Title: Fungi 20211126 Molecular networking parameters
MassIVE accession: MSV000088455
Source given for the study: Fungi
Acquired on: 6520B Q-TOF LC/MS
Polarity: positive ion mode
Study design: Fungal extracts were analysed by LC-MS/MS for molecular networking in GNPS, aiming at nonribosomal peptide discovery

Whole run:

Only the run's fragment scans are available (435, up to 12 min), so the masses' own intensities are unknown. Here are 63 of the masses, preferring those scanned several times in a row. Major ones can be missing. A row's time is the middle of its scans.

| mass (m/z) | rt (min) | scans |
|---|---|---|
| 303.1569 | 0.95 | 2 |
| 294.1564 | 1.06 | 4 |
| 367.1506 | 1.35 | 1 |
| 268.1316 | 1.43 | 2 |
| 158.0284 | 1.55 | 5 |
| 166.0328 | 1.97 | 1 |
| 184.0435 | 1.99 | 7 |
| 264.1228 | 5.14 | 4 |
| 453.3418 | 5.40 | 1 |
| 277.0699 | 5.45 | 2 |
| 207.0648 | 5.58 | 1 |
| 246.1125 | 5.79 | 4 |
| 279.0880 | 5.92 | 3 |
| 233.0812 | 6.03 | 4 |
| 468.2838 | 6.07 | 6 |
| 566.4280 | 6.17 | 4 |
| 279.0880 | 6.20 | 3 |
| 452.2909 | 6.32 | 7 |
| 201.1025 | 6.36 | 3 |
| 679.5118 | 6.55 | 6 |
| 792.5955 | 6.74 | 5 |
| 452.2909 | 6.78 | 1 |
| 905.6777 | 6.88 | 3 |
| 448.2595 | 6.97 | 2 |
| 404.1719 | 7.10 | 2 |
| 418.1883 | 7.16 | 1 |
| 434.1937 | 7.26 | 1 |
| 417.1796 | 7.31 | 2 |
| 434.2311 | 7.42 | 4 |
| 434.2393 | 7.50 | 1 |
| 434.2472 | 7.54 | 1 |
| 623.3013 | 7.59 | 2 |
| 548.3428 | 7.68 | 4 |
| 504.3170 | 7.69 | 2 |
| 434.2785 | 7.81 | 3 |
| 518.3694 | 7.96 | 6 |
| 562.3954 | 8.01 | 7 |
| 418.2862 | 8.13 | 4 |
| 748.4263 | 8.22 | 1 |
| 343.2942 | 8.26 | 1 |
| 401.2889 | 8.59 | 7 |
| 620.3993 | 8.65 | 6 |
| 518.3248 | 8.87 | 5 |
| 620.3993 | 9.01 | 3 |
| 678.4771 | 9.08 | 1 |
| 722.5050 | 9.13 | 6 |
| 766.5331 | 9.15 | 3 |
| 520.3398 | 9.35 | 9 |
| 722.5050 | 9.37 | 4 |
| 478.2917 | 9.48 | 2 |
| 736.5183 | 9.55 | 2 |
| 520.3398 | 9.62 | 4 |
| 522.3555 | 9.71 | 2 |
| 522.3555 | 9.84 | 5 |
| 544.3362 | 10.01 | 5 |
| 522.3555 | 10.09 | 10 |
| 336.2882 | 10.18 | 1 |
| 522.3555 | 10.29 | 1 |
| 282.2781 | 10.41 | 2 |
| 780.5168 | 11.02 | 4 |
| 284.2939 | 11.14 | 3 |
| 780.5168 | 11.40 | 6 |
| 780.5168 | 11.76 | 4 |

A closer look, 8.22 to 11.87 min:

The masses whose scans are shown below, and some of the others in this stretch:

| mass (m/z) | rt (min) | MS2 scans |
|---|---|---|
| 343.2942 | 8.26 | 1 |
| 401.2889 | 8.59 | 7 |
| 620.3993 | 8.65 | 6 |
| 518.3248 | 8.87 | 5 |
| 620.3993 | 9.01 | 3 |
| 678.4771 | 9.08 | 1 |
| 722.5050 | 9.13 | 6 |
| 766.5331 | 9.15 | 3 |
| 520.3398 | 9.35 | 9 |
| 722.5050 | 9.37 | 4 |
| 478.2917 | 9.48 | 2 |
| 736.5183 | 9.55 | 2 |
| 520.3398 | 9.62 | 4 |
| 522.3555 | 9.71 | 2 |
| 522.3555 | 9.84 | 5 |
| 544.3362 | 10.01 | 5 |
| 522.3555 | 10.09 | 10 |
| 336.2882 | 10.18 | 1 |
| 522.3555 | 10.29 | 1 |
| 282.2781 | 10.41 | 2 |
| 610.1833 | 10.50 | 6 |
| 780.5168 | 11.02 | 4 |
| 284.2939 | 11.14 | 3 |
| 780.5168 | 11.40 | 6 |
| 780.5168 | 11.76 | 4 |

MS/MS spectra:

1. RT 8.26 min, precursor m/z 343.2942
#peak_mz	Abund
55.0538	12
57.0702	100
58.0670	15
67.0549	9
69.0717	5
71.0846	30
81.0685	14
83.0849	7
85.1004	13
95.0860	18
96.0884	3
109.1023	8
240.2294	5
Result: Level 3: C19H38N2O3 | [M+H]+ | Lauramidopropyl betaine or isomer | CCCCCCCCCCCC(=O)NCCC[N+](C)(C)CC(=O)[O-] Chain, branch and double-bond positions are not determined.
Peak assignments: m/z 109.1023 C8H13+; m/z 95.0860 C7H11+; m/z 85.1004 C6H13+; m/z 83.0849 C6H11+; m/z 81.0685 C6H9+; m/z 71.0846 C5H11+; m/z 67.0549 C5H7+; m/z 57.0702 C4H9+; m/z 55.0538 C4H7+

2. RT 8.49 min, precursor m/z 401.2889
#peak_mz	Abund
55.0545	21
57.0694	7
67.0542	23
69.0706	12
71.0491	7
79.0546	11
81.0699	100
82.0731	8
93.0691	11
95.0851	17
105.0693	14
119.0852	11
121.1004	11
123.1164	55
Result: Best ion formula, uncertain: C22H41O6+. (p = 0.53).
Peak assignments: m/z 123.1164 C9H15+; m/z 121.1004 C9H13+; m/z 119.0852 C9H11+; m/z 105.0693 C8H9+; m/z 95.0851 C7H11+; m/z 93.0691 C7H9+; m/z 81.0699 C6H9+; m/z 79.0546 C6H7+; m/z 71.0491 C4H7O+; m/z 69.0706 C5H9+; m/z 67.0542 C5H7+; m/z 57.0694 C4H9+; m/z 55.0545 C4H7+

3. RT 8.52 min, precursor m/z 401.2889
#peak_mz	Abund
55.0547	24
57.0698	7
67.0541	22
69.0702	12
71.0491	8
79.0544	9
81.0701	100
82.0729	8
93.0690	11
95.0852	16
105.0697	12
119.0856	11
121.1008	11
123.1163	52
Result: Best ion formula, uncertain: C22H41O6+. (p = 0.53).
Peak assignments: m/z 123.1163 C9H15+; m/z 121.1008 C9H13+; m/z 119.0856 C9H11+; m/z 105.0697 C8H9+; m/z 95.0852 C7H11+; m/z 93.0690 C7H9+; m/z 81.0701 C6H9+; m/z 79.0544 C6H7+; m/z 71.0491 C4H7O+; m/z 69.0702 C5H9+; m/z 67.0541 C5H7+; m/z 57.0698 C4H9+; m/z 55.0547 C4H7+

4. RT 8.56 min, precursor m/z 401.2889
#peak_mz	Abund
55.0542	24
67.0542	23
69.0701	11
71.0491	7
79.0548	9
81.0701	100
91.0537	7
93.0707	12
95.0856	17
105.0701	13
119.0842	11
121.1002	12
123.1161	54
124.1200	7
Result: Best ion formula, uncertain: C22H41O6+. (p = 0.53).
Peak assignments: m/z 123.1161 C9H15+; m/z 121.1002 C9H13+; m/z 119.0842 C9H11+; m/z 105.0701 C8H9+; m/z 95.0856 C7H11+; m/z 93.0707 C7H9+; m/z 91.0537 C7H7+; m/z 81.0701 C6H9+; m/z 79.0548 C6H7+; m/z 71.0491 C4H7O+; m/z 69.0701 C5H9+; m/z 67.0542 C5H7+; m/z 55.0542 C4H7+

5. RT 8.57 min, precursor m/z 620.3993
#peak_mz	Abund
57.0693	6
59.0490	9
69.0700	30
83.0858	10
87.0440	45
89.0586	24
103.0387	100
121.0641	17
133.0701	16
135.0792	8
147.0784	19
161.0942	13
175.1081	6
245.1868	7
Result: Ion C31H58NO11+, likely [M+NH4]+ of C31H54O11; structure open. This scan alone may not settle the call. (p = 0.84).
Peak assignments: m/z 135.0792 C9H11O+; m/z 121.0641 C8H9O+; m/z 103.0387 C4H7O3+; m/z 89.0586 C4H9O2+; m/z 87.0440 C4H7O2+; m/z 83.0858 C6H11+; m/z 69.0700 C5H9+; m/z 59.0490 C3H7O+; m/z 57.0693 C4H9+

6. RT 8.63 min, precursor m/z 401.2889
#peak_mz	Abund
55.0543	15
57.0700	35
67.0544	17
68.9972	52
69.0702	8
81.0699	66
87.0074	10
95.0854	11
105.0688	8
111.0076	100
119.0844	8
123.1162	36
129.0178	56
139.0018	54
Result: Best ion formula, uncertain: C22H41O6+. (p = 0.53).
Peak assignments: m/z 129.0178 C5H5O4+; m/z 123.1162 C9H15+; m/z 119.0844 C9H11+; m/z 111.0076 C5H3O3+; m/z 105.0688 C8H9+; m/z 95.0854 C7H11+; m/z 87.0074 C3H3O3+; m/z 81.0699 C6H9+; m/z 69.0702 C5H9+; m/z 68.9972 C3HO2+; m/z 67.0544 C5H7+; m/z 57.0700 C4H9+; m/z 55.0543 C4H7+

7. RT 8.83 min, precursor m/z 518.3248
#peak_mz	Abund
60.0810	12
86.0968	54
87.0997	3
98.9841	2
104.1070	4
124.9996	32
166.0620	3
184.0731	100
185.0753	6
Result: Level 3: LPC 18:3 | C26H48NO7P | [M+H]+.
Peak assignments: m/z 184.0731 C5H15NO4P+; m/z 124.9996 C2H6O4P+; m/z 86.0968 C5H12N+; m/z 60.0810 C3H10N+

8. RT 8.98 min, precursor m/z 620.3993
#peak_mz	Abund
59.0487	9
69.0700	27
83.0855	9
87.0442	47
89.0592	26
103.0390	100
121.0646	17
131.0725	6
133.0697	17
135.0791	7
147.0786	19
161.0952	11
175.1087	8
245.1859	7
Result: Fragments with one fitting formula: 103.0390 C4H7O3+, 89.0592 C4H9O2+, 87.0442 C4H7O2+, 83.0855 C6H11+, 69.0700 C5H9+, 59.0487 C3H7O+.

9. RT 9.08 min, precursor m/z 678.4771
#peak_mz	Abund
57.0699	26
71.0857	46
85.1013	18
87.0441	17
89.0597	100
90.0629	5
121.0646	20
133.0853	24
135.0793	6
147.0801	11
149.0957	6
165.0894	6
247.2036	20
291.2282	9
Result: Ion C35H68NO11+, likely [M+NH4]+ of C35H64O11; structure open. (p = 0.97).
Candidates for C35H64O11 [M+NH4]+, with the chance of each: 0.29 CCCCCCCCCc1ccc(OCCOCCOCCOCCOCCOCCOCCOCCOCCOCCO)cc1; 0.14 CCCCCCC(C)(C)c1ccc(OCCOCCOCCOCCOCCOCCOCCOCCOCCOCCO)cc1; 0.06 CC(C)C(C)CC(C)(C)c1ccc(OCCOCCOCCOCCOCCOCCOCCOCCOCCOCCO)cc1; 0.03 CC(C)CCCCCCc1ccc(OCCOCCOCCOCCOCCOCCOCCOCCOCCOCCO)cc1; 0.48 none of these
Peak assignments: m/z 247.2036 C17H27O+; m/z 149.0957 C10H13O+; m/z 147.0801 C10H11O+; m/z 135.0793 C9H11O+; m/z 133.0853 C6H13O3+; m/z 121.0646 C8H9O+; m/z 89.0597 C4H9O2+; m/z 87.0441 C4H7O2+; m/z 85.1013 C6H13+; m/z 71.0857 C5H11+; m/z 57.0699 C4H9+

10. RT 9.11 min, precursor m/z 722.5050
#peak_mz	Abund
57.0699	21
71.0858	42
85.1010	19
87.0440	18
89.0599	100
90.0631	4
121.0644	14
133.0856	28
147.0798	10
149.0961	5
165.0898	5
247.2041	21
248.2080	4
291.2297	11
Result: [M+NH4]+ of C37H68O12; a weak lead is CCCCCCCCCc1ccc(OCCOCCOCCOCCOCCOCCOCCOCCOCCOCCOCCO)cc1 or something close to it. (p = 0.53).
Candidates for C37H68O12 [M+NH4]+, with the chance of each: 0.37 CCCCCCCCCc1ccc(OCCOCCOCCOCCOCCOCCOCCOCCOCCOCCOCCO)cc1; 0.11 CCCCCCC(C)(C)c1ccc(OCCOCCOCCOCCOCCOCCOCCOCCOCCOCCOCCO)cc1; 0.06 CCC(C)CCC(CC)c1ccc(OCCOCCOCCOCCOCCOCCOCCOCCOCCOCCOCCO)cc1; 0.46 none of these
Peak assignments: m/z 291.2297 C19H31O2+; m/z 247.2041 C17H27O+; m/z 165.0898 C10H13O2+; m/z 149.0961 C10H13O+; m/z 147.0798 C10H11O+; m/z 133.0856 C6H13O3+; m/z 121.0644 C8H9O+; m/z 89.0599 C4H9O2+; m/z 87.0440 C4H7O2+; m/z 85.1010 C6H13+; m/z 71.0858 C5H11+; m/z 57.0699 C4H9+

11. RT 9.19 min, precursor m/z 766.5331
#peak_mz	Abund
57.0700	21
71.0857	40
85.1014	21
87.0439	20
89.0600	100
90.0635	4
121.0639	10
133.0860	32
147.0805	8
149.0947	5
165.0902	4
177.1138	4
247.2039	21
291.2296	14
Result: [M+NH4]+ of C39H72O13; a weak lead is CCCCCCCCCc1ccc(OCCOCCOCCOCCOCCOCCOCCOCCOCCOCCOCCOCCO)cc1 or something close to it. (p = 0.53).
Candidates for C39H72O13 [M+NH4]+, with the chance of each: 0.34 CCCCCCCCCc1ccc(OCCOCCOCCOCCOCCOCCOCCOCCOCCOCCOCCOCCO)cc1; 0.10 CCCCCCC(C)(C)c1ccc(OCCOCCOCCOCCOCCOCCOCCOCCOCCOCCOCCOCCO)cc1; 0.06 CCC(C)CCC(CC)c1ccc(OCCOCCOCCOCCOCCOCCOCCOCCOCCOCCOCCOCCO)cc1; 0.03 CCCCC(CCCC)c1ccc(OCCOCCOCCOCCOCCOCCOCCOCCOCCOCCOCCOCCO)cc1; 0.47 none of these
Peak assignments: m/z 291.2296 C19H31O2+; m/z 247.2039 C17H27O+; m/z 165.0902 C10H13O2+; m/z 149.0947 C10H13O+; m/z 147.0805 C10H11O+; m/z 133.0860 C6H13O3+; m/z 121.0639 C8H9O+; m/z 89.0600 C4H9O2+; m/z 87.0439 C4H7O2+; m/z 85.1014 C6H13+; m/z 71.0857 C5H11+; m/z 57.0700 C4H9+

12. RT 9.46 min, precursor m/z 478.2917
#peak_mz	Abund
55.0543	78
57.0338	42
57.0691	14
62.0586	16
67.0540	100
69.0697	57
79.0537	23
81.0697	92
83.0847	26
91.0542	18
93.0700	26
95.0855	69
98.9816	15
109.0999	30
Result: The ion is C23H45NO7P+. (p = 0.92). Likely class: Glycerophospholipids.
Peak assignments: m/z 109.0999 C8H13+; m/z 95.0855 C7H11+; m/z 93.0700 C7H9+; m/z 91.0542 C7H7+; m/z 83.0847 C6H11+; m/z 81.0697 C6H9+; m/z 79.0537 C6H7+; m/z 69.0697 C5H9+; m/z 67.0540 C5H7+; m/z 57.0691 C4H9+; m/z 57.0338 C3H5O+; m/z 55.0543 C4H7+

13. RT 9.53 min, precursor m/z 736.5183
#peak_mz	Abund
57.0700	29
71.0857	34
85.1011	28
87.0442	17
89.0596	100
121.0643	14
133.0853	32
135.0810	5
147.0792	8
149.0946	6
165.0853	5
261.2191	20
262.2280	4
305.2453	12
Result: Fragments with one fitting formula: 89.0596 C4H9O2+, 87.0442 C4H7O2+, 85.1011 C6H13+, 71.0857 C5H11+, 57.0700 C4H9+.

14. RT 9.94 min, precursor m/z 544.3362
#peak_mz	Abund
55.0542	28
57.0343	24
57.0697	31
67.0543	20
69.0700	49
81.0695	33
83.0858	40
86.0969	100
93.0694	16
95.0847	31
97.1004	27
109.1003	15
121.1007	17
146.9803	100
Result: Probably LPC 18:1, C26H52NO7P, as [M+Na]+. (p = 0.87).
Peak assignments: m/z 146.9803 C2H5NaO4P+; m/z 121.1007 C9H13+; m/z 109.1003 C8H13+; m/z 97.1004 C7H13+; m/z 95.0847 C7H11+; m/z 93.0694 C7H9+; m/z 86.0969 C5H12N+; m/z 83.0858 C6H11+; m/z 81.0695 C6H9+; m/z 69.0700 C5H9+; m/z 67.0543 C5H7+; m/z 57.0697 C4H9+; m/z 57.0343 C3H5O+; m/z 55.0542 C4H7+

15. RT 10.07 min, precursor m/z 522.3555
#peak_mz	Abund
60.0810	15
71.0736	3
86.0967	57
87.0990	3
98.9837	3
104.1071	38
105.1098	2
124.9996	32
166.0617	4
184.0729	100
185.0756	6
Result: Elutes with scan 14, and the two masses fit one molecule, C26H52NO7P, as [M+Na]+ there and [M+H]+ here. [M+H]+ of LPC 18:1, C26H52NO7P (rule-based lipid annotation). Double-bond position and branching are not determined.
Peak assignments: m/z 184.0729 C5H15NO4P+; m/z 166.0617 C5H13NO3P+; m/z 124.9996 C2H6O4P+; m/z 104.1071 C5H14NO+; m/z 86.0967 C5H12N+; m/z 60.0810 C3H10N+

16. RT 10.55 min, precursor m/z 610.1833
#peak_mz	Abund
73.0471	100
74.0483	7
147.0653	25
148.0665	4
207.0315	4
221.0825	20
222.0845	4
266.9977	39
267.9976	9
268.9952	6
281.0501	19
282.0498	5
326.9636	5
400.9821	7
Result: Likely siloxane background ion. (p = 0.95)

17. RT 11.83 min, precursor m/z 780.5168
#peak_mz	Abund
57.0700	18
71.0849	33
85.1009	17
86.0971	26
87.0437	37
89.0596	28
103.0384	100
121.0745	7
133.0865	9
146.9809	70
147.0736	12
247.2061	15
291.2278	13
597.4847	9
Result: Fragments with one fitting formula: 103.0384 C4H7O3+, 89.0596 C4H9O2+, 87.0437 C4H7O2+, 86.0971 C5H12N+, 85.1009 C6H13+, 71.0849 C5H11+, 57.0700 C4H9+.

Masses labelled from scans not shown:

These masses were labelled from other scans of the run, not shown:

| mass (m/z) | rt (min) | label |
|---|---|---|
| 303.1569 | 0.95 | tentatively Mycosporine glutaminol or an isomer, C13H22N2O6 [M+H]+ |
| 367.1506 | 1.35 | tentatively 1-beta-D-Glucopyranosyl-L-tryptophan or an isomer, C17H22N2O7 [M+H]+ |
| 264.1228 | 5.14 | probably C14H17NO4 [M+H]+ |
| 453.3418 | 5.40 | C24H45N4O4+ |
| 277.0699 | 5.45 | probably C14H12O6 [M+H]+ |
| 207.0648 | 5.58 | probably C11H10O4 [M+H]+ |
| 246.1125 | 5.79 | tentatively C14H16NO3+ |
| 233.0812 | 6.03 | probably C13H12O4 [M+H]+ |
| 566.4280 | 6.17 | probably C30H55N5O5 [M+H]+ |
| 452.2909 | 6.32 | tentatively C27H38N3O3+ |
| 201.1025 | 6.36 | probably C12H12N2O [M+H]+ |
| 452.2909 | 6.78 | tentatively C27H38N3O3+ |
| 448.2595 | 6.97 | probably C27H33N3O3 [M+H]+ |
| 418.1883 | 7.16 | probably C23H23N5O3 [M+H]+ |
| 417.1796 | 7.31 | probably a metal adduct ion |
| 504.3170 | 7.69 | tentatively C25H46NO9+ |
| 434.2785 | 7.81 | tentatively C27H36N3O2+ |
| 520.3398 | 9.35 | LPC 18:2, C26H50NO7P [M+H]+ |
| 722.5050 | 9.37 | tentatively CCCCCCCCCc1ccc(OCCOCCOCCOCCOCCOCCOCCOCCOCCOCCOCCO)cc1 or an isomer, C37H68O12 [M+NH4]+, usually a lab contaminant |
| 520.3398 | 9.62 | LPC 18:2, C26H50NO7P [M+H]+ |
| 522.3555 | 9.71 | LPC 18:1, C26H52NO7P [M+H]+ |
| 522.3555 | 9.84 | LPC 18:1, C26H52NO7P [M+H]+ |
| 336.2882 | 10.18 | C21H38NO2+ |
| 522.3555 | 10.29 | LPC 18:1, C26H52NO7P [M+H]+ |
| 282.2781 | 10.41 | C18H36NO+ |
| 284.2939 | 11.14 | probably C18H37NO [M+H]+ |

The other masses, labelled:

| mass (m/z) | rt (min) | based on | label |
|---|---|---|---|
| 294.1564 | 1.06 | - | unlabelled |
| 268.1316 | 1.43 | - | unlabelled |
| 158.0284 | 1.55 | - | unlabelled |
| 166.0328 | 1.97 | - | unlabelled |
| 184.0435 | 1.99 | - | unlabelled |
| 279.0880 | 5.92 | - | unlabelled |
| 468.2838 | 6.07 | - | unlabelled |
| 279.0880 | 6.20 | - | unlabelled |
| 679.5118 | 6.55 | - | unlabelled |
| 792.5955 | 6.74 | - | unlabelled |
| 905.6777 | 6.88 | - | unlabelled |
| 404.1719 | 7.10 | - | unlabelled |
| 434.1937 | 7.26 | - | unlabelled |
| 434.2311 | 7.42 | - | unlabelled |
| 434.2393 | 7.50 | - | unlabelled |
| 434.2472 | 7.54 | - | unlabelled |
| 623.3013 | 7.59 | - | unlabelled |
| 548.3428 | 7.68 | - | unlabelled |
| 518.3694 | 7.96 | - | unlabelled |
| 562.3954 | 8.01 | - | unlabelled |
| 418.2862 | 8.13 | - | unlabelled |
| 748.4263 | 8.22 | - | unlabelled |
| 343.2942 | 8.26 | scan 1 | tentatively Lauramidopropyl betaine or an isomer, C19H38N2O3 [M+H]+, usually a lab contaminant |
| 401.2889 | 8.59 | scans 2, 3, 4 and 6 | tentatively C22H41O6+ |
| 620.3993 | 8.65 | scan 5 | probably C31H54O11 [M+NH4]+ |
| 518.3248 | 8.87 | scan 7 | LPC 18:3, C26H48NO7P [M+H]+ |
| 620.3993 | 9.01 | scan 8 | unlabelled |
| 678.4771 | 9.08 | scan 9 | probably C35H64O11 [M+NH4]+ |
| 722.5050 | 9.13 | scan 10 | tentatively CCCCCCCCCc1ccc(OCCOCCOCCOCCOCCOCCOCCOCCOCCOCCOCCO)cc1 or an isomer, C37H68O12 [M+NH4]+, usually a lab contaminant |
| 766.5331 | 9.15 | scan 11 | tentatively CCCCCCCCCc1ccc(OCCOCCOCCOCCOCCOCCOCCOCCOCCOCCOCCOCCO)cc1 or an isomer, C39H72O13 [M+NH4]+, usually a lab contaminant |
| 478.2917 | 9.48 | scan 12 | C23H45NO7P+ |
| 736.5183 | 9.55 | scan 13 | unlabelled |
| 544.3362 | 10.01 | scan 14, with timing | probably [M+Na]+ of the molecule that gives 522.3555 (LPC 18:1) |
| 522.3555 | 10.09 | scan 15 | LPC 18:1, C26H52NO7P [M+H]+ |
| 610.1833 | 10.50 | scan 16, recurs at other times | probably a siloxane background ion (perhaps background, or a peak's tail) |
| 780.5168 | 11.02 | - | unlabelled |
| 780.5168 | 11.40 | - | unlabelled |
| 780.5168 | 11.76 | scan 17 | unlabelled |

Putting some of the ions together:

- At 10.09 min, 2 masses probably come from one molecule, LPC 18:1 (C26H52NO7P): 522.3555 [M+H]+ and 544.3362 [M+Na]+.